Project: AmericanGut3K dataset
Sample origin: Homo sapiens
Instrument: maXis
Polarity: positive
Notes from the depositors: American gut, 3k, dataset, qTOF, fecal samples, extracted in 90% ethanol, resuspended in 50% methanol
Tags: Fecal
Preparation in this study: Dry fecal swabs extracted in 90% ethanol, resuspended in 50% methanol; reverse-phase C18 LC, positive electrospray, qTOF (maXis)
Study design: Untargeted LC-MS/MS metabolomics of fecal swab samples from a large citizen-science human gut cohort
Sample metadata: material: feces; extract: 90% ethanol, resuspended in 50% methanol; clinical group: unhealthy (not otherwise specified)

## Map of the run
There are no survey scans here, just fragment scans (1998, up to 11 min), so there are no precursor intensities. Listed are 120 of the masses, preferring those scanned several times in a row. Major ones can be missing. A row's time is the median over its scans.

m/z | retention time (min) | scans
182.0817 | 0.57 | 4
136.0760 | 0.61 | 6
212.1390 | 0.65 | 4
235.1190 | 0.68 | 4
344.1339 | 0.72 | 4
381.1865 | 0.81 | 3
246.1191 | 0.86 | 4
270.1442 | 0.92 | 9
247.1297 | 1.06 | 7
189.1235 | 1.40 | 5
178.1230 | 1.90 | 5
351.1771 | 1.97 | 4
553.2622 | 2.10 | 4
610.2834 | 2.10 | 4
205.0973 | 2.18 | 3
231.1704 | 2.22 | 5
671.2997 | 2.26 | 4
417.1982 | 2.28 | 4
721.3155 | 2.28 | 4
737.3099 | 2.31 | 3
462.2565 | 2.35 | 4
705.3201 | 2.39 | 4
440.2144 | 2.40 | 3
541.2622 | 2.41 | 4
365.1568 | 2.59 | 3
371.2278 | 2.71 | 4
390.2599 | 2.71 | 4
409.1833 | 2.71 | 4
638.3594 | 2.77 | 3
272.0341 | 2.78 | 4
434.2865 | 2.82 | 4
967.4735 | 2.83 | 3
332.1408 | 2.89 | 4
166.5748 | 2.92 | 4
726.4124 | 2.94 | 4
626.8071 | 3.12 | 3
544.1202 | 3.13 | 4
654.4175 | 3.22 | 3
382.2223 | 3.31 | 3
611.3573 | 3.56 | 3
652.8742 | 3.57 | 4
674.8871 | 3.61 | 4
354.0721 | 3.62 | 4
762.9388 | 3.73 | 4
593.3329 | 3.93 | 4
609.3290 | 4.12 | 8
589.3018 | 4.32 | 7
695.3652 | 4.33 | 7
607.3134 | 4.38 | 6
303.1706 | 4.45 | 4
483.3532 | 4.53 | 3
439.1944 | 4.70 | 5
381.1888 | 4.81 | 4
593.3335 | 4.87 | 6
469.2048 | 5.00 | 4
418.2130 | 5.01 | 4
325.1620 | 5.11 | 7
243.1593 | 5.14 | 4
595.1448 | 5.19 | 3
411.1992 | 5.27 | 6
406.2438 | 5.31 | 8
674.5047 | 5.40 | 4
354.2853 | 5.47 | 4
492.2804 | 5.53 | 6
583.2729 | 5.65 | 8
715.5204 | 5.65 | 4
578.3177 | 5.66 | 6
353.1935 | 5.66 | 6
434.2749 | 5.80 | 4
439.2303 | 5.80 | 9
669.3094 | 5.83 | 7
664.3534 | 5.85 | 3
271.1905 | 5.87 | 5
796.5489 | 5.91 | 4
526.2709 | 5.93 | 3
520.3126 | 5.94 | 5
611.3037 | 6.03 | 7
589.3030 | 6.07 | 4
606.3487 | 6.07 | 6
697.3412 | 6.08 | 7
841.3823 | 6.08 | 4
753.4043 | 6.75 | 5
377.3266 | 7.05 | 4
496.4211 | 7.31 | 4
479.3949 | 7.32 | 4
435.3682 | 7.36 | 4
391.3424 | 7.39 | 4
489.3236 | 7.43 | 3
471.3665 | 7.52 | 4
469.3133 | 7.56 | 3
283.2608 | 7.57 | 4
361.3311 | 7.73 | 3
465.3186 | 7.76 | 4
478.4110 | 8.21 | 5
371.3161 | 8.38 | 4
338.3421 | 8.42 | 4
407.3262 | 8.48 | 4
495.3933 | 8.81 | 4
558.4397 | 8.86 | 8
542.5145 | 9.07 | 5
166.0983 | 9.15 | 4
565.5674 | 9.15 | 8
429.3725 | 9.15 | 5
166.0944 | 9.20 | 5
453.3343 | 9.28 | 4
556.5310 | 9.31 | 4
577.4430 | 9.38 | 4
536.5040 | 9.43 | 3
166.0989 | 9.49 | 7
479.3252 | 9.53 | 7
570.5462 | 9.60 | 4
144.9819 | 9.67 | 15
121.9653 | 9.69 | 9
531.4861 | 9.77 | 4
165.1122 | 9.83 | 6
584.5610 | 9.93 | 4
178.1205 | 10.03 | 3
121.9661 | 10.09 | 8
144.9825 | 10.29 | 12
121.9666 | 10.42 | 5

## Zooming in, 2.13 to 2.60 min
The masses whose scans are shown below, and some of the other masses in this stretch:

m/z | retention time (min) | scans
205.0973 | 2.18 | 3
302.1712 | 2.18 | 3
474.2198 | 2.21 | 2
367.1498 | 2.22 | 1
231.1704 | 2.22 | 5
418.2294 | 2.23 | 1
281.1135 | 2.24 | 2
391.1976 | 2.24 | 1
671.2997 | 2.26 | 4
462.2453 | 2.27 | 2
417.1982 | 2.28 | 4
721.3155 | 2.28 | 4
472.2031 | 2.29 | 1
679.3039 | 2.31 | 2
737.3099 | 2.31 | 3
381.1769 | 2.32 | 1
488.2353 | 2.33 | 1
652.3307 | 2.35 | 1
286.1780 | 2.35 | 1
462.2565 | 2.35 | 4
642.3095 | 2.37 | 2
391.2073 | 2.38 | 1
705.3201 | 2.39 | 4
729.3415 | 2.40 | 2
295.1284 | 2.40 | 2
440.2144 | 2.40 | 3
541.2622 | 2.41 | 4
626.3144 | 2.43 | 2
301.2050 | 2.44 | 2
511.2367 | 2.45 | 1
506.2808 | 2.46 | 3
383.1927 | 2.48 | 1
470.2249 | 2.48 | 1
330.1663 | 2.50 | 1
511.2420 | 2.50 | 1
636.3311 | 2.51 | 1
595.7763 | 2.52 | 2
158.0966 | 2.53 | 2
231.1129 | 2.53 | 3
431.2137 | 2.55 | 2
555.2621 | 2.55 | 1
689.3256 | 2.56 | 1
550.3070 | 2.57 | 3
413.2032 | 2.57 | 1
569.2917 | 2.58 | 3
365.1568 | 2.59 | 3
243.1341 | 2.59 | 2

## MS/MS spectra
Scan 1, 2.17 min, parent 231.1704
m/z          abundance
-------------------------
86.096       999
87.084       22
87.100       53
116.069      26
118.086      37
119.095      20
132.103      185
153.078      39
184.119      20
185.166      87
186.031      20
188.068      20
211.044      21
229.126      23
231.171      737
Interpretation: Likely formula C11H22N2O3 ([M+H]+, ion C11H23N2O3+). Class: Carboxylic acids and derivatives. This scan alone may not settle the call.
Peak assignments:
  86.096 C5H12N+
  132.103 C6H14NO2+
  185.166 C10H21N2O+
  231.171 C11H23N2O3+ (precursor)

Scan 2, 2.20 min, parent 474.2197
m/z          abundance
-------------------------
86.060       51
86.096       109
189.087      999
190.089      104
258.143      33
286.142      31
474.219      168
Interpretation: Likely formula C19H31N5O9 ([M+H]+, ion C19H32N5O9+).
Peak assignments:
  86.060 C4H8NO+
  86.096 C5H12N+
  189.087 C7H13N2O4+
  474.219 C19H32N5O9+ (precursor)

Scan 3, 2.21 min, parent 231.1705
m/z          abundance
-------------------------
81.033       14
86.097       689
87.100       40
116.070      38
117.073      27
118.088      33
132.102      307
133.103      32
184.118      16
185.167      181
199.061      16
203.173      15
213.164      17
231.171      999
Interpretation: Likely formula C11H22N2O3 ([M+H]+, ion C11H23N2O3+). Class: Carboxylic acids and derivatives. This scan alone may not settle the call.
Candidates for C11H22N2O3 [M+H]+, with the chance of each:
  7% Valylleucine, CC(C)CC(NC(=O)C(N)C(C)C)C(=O)O
  6% ValylIsoleucine, CCC(C)C(NC(=O)C(N)C(C)C)C(=O)O
  5% Leucylvaline, CC(C)CC(N)C(=O)NC(C(=O)O)C(C)C
  3% CCCCNCC(=O)NC(C(=O)O)C(C)C
  3% 2-(5-aminopentanoylamino)-4-methylpentanoic acid, CC(C)CC(NC(=O)CCCCN)C(=O)O
  76% not listed
Peak assignments:
  86.097 C5H12N+
  116.070 C5H10NO2+
  132.102 C6H14NO2+
  231.171 C11H23N2O3+ (precursor)

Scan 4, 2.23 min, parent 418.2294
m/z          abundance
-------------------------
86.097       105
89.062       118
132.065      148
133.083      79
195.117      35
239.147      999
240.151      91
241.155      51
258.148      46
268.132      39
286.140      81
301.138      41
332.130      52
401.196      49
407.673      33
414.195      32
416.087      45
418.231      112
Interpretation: Small ions: 132.065 C5H10NO3+, 86.097 C5H12N+. No formula scored well. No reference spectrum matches.

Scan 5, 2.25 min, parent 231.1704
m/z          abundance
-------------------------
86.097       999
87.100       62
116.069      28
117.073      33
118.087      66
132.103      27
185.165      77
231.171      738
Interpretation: Likely ValylIsoleucine, CCC(C)C(NC(=O)C(N)C(C)C)C(=O)O or a close isomer (C11H22N2O3, [M+H]+). Class: Carboxylic acids and derivatives. This scan alone may not settle the call.
Peak assignments:
  86.097 C5H12N+
  118.087 C5H12NO2+
  185.165 C10H21N2O+
  231.171 C11H23N2O3+ (precursor)

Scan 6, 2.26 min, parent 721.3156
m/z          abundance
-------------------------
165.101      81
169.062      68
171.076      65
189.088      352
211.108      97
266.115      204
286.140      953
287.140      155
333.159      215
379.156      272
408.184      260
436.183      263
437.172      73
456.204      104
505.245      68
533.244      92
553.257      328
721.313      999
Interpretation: Likely formula C31H44N8O12 ([M+H]+, ion C31H45N8O12+).
Candidates for C31H44N8O12 [M+H]+, with the chance of each:
  10% O=C(O)CNC(=O)C1CC(O)CN1C(=O)C1CCCN1C(=O)CNC(=O)C1CC(O)CN1C(=O)C1CCCN1C(=O)CNC(=O)C1CCC(=O)N1 (in silico)
  90% not listed
Peak assignments:
  171.076 C7H11N2O3+
  211.108 C10H15N2O3+
  287.140 C16H19N2O3+
  333.159 C21H21N2O2+
  436.183 C19H26N5O7+
  456.204 C14H30N7O10+
  533.244 C22H37N4O11+

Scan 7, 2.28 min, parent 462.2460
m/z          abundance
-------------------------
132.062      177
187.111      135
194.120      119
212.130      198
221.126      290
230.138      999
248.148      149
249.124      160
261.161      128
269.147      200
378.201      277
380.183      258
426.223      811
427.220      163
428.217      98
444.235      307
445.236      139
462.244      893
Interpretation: Likely formula C20H35N3O9 ([M+H]+, ion C20H36N3O9+). This scan alone may not settle the call.
Candidates for C20H35N3O9 [M+H]+, with the chance of each:
  7% CCC(C)C(NCC(=O)C(O)C(O)C(O)CO)C(=O)N1CCCC1C(=O)NC(C)C(=O)O (in silico)
  6% CC(C)CC(NCC(=O)C(O)C(O)C(O)CO)C(=O)N1CCCC1C(=O)NC(C)C(=O)O (in silico)
  87% not listed
Peak assignments:
  187.111 C13H15O+
  230.138 C11H20NO4+
  248.148 C11H22NO5+
  249.124 C13H17N2O3+
  378.201 C19H28N3O5+
  426.223 C20H32N3O7+
  444.235 C20H34N3O8+
  462.244 C20H36N3O9+ (precursor)

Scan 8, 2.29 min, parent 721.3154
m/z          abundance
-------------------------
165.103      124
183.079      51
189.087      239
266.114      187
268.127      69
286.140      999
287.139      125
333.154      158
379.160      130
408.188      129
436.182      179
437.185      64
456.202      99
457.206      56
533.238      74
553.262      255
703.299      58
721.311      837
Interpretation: Likely formula C31H44N8O12 ([M+H]+, ion C31H45N8O12+).
Candidates for C31H44N8O12 [M+H]+, with the chance of each:
  10% O=C(O)CNC(=O)C1CC(O)CN1C(=O)C1CCCN1C(=O)CNC(=O)C1CC(O)CN1C(=O)C1CCCN1C(=O)CNC(=O)C1CCC(=O)N1 (in silico)
  90% not listed
Peak assignments:
  165.103 C9H13N2O+
  189.087 C7H13N2O4+
  287.139 C16H19N2O3+
  333.154 C15H25O8+
  408.188 C18H26N5O6+
  456.202 C25H30NO7+
  721.311 C31H45N8O12+ (precursor)

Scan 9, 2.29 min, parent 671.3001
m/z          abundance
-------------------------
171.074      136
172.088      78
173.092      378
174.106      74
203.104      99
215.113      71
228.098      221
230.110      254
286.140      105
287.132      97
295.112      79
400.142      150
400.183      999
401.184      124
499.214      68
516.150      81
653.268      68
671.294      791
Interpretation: Small ions: 173.092 C7H13N2O3+. No formula scored well. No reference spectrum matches.

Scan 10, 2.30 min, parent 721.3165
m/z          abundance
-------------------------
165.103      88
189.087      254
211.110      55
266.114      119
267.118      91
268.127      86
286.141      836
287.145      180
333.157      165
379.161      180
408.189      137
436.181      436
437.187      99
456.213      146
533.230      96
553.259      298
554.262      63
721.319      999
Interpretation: Likely formula C31H44N8O12 ([M+H]+, ion C31H45N8O12+).
Candidates for C31H44N8O12 [M+H]+, with the chance of each:
  10% O=C(O)CNC(=O)C1CC(O)CN1C(=O)C1CCCN1C(=O)CNC(=O)C1CC(O)CN1C(=O)C1CCCN1C(=O)CNC(=O)C1CCC(=O)N1 (in silico)
  90% not listed
Peak assignments:
  165.103 C9H13N2O+
  189.087 C7H13N2O4+
  408.189 C18H26N5O6+
  456.213 C24H30N3O6+
  721.319 C31H45N8O12+ (precursor)

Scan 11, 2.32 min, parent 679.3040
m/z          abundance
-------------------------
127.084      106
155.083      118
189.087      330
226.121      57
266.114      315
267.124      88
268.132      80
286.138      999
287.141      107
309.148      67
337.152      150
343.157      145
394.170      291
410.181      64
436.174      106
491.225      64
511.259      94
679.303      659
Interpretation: Tentative composition C27H51O19+. This scan alone may not settle the call.

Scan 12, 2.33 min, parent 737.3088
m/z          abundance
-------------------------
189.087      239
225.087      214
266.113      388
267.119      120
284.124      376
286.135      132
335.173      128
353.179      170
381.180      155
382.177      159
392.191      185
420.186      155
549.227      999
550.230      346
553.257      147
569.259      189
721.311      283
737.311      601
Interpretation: Tentative formulas, best first: C30H49N4O17+, score 0.39. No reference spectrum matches.

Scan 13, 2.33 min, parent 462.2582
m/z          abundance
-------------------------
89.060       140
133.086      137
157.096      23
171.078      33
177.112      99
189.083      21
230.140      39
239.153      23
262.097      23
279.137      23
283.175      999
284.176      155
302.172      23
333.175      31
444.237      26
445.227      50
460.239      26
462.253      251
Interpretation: Small ions: 89.060 C4H9O2+. Tentative formulas, best first: C20H42NNaO7P+, score 0.38. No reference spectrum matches.

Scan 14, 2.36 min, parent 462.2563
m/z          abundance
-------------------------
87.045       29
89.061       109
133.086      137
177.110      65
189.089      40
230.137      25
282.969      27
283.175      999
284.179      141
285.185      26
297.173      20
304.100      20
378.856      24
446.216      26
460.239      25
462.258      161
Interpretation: Likely formula C18H36O12 ([M+NH4]+, ion C18H40NO12+). Class: Organooxygen compounds. This scan alone may not settle the call.
Candidates for C18H36O12 [M+NH4]+, with the chance of each:
  18% OCCOCCOCCOCCOCCOCCOC1OC(CO)C(O)C(O)C1O (in silico)
  82% not listed
Peak assignments:
  283.175 C12H27O7+
  462.258 C18H40NO12+ (precursor)

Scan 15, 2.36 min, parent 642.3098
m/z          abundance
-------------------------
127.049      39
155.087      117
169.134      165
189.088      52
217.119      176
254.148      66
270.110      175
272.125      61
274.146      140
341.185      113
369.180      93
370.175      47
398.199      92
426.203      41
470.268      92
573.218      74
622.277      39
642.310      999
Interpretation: Likely formula C27H43N7O11 ([M+H]+, ion C27H44N7O11+). This scan alone may not settle the call.
Peak assignments:
  169.134 C9H17N2O+
  189.088 C8H9N6+
  217.119 C10H13N6+
  270.110 C12H12N7O+
  398.199 C12H28N7O8+
  642.310 C27H44N7O11+ (precursor)

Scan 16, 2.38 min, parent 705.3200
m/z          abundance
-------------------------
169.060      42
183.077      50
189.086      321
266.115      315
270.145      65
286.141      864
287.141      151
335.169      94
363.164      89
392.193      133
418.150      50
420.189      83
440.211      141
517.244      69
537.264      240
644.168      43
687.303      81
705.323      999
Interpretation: Likely formula C31H44N8O11 ([M+H]+, ion C31H45N8O11+).
Peak assignments:
  169.060 C7H9N2O3+
  183.077 C8H11N2O3+
  189.086 C7H13N2O4+
  266.115 C13H12N7+
  286.141 C13H16N7O+
  363.164 C16H27O9+
  392.193 C18H26N5O5+
  418.150 C21H24NO8+
  420.189 C19H26N5O6+
  705.323 C31H45N8O11+ (precursor)

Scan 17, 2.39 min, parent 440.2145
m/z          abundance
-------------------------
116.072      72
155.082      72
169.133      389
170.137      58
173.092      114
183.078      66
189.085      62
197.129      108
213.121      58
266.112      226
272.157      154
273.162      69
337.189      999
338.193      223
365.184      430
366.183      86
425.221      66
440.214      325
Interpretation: Small ions: 173.092 C7H13N2O3+, 155.082 C7H11N2O2+. No formula scored well. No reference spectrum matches.

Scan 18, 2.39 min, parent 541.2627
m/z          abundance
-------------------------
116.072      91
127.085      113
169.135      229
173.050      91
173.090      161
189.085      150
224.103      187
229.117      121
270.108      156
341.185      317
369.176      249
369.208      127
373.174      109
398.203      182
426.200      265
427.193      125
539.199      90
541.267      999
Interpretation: No formula scored well. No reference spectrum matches.

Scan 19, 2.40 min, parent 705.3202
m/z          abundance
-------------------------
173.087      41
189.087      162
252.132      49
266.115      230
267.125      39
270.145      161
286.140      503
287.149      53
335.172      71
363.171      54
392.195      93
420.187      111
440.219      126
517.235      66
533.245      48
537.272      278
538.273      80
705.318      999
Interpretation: Likely formula C31H44N8O11 ([M+H]+, ion C31H45N8O11+).
Peak assignments:
  189.087 C7H13N2O4+
  266.115 C13H12N7+
  267.125 C15H15N4O+
  287.149 C14H23O6+
  440.219 C24H30N3O5+
  705.318 C31H45N8O11+ (precursor)

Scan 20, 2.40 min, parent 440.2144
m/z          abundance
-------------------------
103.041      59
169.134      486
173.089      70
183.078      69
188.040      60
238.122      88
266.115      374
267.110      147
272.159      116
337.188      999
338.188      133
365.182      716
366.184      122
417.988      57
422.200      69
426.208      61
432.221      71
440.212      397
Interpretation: Losses from the precursor: C2H5NO2 to 365.182. Small ions: 169.134 C9H17N2O+. No formula scored well. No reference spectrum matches.

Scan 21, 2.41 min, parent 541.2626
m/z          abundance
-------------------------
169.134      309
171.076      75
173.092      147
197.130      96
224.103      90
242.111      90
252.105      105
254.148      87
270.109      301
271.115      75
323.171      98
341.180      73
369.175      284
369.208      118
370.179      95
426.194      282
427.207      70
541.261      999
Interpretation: Likely formula C23H36N6O9 ([M+H]+, ion C23H37N6O9+). This scan alone may not settle the call.
Peak assignments:
  169.134 C9H17N2O+
  171.076 C7H11N2O3+
  173.092 C7H13N2O3+
  224.103 C10H14N3O3+
  270.109 C11H16N3O5+
  341.180 C14H29O9+
  369.175 C16H25N4O6+
  369.208 C12H29N6O7+
  541.261 C23H37N6O9+ (precursor)

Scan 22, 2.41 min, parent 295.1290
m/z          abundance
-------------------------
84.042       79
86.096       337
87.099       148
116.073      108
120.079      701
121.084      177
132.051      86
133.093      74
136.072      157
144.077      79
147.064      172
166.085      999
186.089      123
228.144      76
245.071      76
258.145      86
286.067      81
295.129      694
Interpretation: Composition C14H19N2O5+; not identified further.

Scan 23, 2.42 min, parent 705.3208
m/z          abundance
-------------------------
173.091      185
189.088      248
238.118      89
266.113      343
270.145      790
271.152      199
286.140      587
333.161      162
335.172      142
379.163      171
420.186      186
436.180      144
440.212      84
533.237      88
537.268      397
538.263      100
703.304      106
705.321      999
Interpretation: Likely formula C31H44N8O11 ([M+H]+, ion C31H45N8O11+).
Peak assignments:
  173.091 C7H13N2O3+
  238.118 C11H16N3O3+
  266.113 C12H16N3O4+
  271.152 C10H19N6O3+
  379.163 C18H19N8O2+
  705.321 C31H45N8O11+ (precursor)

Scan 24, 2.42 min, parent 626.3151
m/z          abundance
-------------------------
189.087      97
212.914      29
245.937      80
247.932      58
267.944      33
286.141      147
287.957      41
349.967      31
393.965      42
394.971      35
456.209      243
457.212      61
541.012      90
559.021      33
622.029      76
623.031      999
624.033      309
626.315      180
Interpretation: Tentative composition C27H44N7O10+. Much of the strong signal is not assigned to this ion.

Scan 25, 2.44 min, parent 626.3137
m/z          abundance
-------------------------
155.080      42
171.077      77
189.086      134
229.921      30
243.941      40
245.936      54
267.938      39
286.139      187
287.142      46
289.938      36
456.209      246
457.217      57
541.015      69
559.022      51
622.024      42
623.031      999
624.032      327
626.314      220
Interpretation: Tentative composition C27H44N7O10+. Much of the strong signal is not assigned to this ion.

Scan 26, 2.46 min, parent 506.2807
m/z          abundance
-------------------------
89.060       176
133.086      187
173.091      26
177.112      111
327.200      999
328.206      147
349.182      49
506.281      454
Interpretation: Likely formula C20H40O13 ([M+NH4]+, ion C20H44NO13+). Class: Organooxygen compounds.
Candidates for C20H40O13 [M+NH4]+, with the chance of each:
  20% OCCOCCOCCOCCOCCOCCOCCOC1OC(CO)C(O)C(O)C1O (in silico)
  80% not listed
Peak assignments:
  89.060 C4H9O2+
  177.112 C8H17O4+
  327.200 C14H31O8+
  506.281 C20H44NO13+ (precursor)

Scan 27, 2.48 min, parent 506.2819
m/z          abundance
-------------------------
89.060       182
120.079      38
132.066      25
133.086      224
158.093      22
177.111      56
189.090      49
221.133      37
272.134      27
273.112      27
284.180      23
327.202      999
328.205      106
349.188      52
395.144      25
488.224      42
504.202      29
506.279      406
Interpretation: Likely formula C20H40O13 ([M+NH4]+, ion C20H44NO13+).
Candidates for C20H40O13 [M+NH4]+, with the chance of each:
  20% OCCOCCOCCOCCOCCOCCOCCOC1OC(CO)C(O)C(O)C1O (in silico)
  80% not listed
Peak assignments:
  89.060 C4H9O2+
  189.090 C12H13O2+
  327.202 C14H31O8+
  506.279 C20H44NO13+ (precursor)

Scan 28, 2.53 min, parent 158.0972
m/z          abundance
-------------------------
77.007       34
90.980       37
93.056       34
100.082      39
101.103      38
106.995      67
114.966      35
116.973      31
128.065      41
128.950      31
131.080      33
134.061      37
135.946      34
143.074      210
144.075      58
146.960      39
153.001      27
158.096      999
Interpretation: Composition C11H12N+; not identified further. This scan alone may not settle the call.

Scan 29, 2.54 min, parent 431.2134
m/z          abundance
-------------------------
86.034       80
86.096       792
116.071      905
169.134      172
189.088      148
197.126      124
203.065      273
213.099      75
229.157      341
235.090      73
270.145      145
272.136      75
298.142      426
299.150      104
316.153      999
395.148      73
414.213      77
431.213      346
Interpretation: Likely formula C18H30N4O8 ([M+H]+, ion C18H31N4O8+). Class: Polypeptides.
Candidates for C18H30N4O8 [M+H]+, with the chance of each:
  5% CC(C)CC(NC(=O)C(CO)NC(=O)C(N)CC(=O)O)C(=O)N1CCCC1C(=O)O (in silico)
  5% CCC(C)C(NC(=O)C(CO)NC(=O)C(N)CC(=O)O)C(=O)N1CCCC1C(=O)O (in silico)
  90% not listed
Peak assignments:
  86.096 C5H12N+
  116.071 C5H10NO2+
  169.134 C9H17N2O+
  189.088 C7H13N2O4+
  229.157 C14H19N3+•
  270.145 C12H20N3O4+
  299.150 C16H19N4O2+
  431.213 C18H31N4O8+ (precursor)

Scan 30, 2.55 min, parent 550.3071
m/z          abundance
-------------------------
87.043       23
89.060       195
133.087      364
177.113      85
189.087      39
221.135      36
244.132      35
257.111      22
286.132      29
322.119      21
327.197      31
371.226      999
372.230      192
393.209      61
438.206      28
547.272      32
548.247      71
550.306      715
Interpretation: Likely formula C22H44O14 ([M+NH4]+, ion C22H48NO14+).

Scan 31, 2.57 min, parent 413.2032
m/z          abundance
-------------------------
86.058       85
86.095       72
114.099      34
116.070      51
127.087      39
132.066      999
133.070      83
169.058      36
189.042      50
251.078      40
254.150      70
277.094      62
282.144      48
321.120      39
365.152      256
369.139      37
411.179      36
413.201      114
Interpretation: Composition C18H29N4O7+; not identified further. Another ion of the same compound would help confirm this.
Peak assignments:
  132.066 C5H10NO3+
  251.078 C10H11N4O4+
  254.150 C12H20N3O3+
  282.144 C13H20N3O4+
  413.201 C18H29N4O7+ (precursor)

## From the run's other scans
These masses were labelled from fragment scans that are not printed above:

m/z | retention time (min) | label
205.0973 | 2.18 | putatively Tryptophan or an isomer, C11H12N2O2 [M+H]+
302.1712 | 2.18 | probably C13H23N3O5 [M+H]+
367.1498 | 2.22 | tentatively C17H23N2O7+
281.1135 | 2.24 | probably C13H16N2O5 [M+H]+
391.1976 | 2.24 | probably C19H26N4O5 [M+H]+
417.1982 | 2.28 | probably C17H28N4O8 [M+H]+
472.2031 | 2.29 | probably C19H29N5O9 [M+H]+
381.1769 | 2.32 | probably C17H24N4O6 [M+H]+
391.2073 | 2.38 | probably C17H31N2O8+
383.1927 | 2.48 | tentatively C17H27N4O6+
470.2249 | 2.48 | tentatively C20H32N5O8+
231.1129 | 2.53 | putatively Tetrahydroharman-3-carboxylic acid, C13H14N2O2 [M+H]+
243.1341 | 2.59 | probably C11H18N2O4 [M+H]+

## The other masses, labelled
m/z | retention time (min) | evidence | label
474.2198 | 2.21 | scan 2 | probably C19H31N5O9 [M+H]+
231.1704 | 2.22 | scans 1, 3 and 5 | likely ValylIsoleucine or an isomer, C11H22N2O3 [M+H]+
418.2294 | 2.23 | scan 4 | unlabelled
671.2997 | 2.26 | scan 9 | unlabelled
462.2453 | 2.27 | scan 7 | probably C20H35N3O9 [M+H]+
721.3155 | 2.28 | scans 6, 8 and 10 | probably C31H44N8O12 [M+H]+
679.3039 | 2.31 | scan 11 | tentatively C27H51O19+
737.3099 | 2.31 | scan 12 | unlabelled
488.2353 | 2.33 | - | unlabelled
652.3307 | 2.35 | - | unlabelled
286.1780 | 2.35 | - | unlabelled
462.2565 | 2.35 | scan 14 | probably C18H36O12 [M+NH4]+
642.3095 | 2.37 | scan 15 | probably C27H43N7O11 [M+H]+
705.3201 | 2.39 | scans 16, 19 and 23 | probably C31H44N8O11 [M+H]+
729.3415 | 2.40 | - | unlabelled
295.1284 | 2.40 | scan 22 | probably C14H19N2O5+
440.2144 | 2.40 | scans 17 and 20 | unlabelled
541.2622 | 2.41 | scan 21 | probably C23H36N6O9 [M+H]+
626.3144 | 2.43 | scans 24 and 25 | tentatively C27H44N7O10+ (the spectrum may be mixed)
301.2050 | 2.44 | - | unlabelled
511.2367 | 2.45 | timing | probably [M+Na]+ of the molecule that gives 506.2808 (C20H40O13), in a PEG-type series, so probably a contaminant
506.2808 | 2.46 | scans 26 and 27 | probably C20H40O13 [M+NH4]+, in a PEG-type series, so probably a contaminant
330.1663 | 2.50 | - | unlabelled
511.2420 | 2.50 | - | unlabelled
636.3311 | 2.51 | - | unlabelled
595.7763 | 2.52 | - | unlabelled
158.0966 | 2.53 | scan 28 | probably C11H12N+
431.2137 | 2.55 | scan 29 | probably C18H30N4O8 [M+H]+
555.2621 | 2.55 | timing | probably [M+Na]+ of the molecule that gives 550.3070 (C22H44O14), in a PEG-type series, so probably a contaminant
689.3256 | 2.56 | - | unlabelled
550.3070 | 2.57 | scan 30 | probably C22H44O14 [M+NH4]+, in a PEG-type series, so probably a contaminant
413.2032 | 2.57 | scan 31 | probably C18H29N4O7+
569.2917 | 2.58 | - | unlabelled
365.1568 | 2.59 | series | likely an ethoxylated polymer, in a series 44.026 Da apart in neutral mass

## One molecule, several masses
- At 2.46 min, 2 masses probably come from one molecule, C20H40O13, in a PEG-type series, so probably a contaminant: 506.2808 [M+NH4]+ and 511.2367 [M+Na]+.
- At 2.57 min, 2 masses probably come from one molecule, C22H44O14, in a PEG-type series, so probably a contaminant: 550.3070 [M+NH4]+ and 555.2621 [M+Na]+.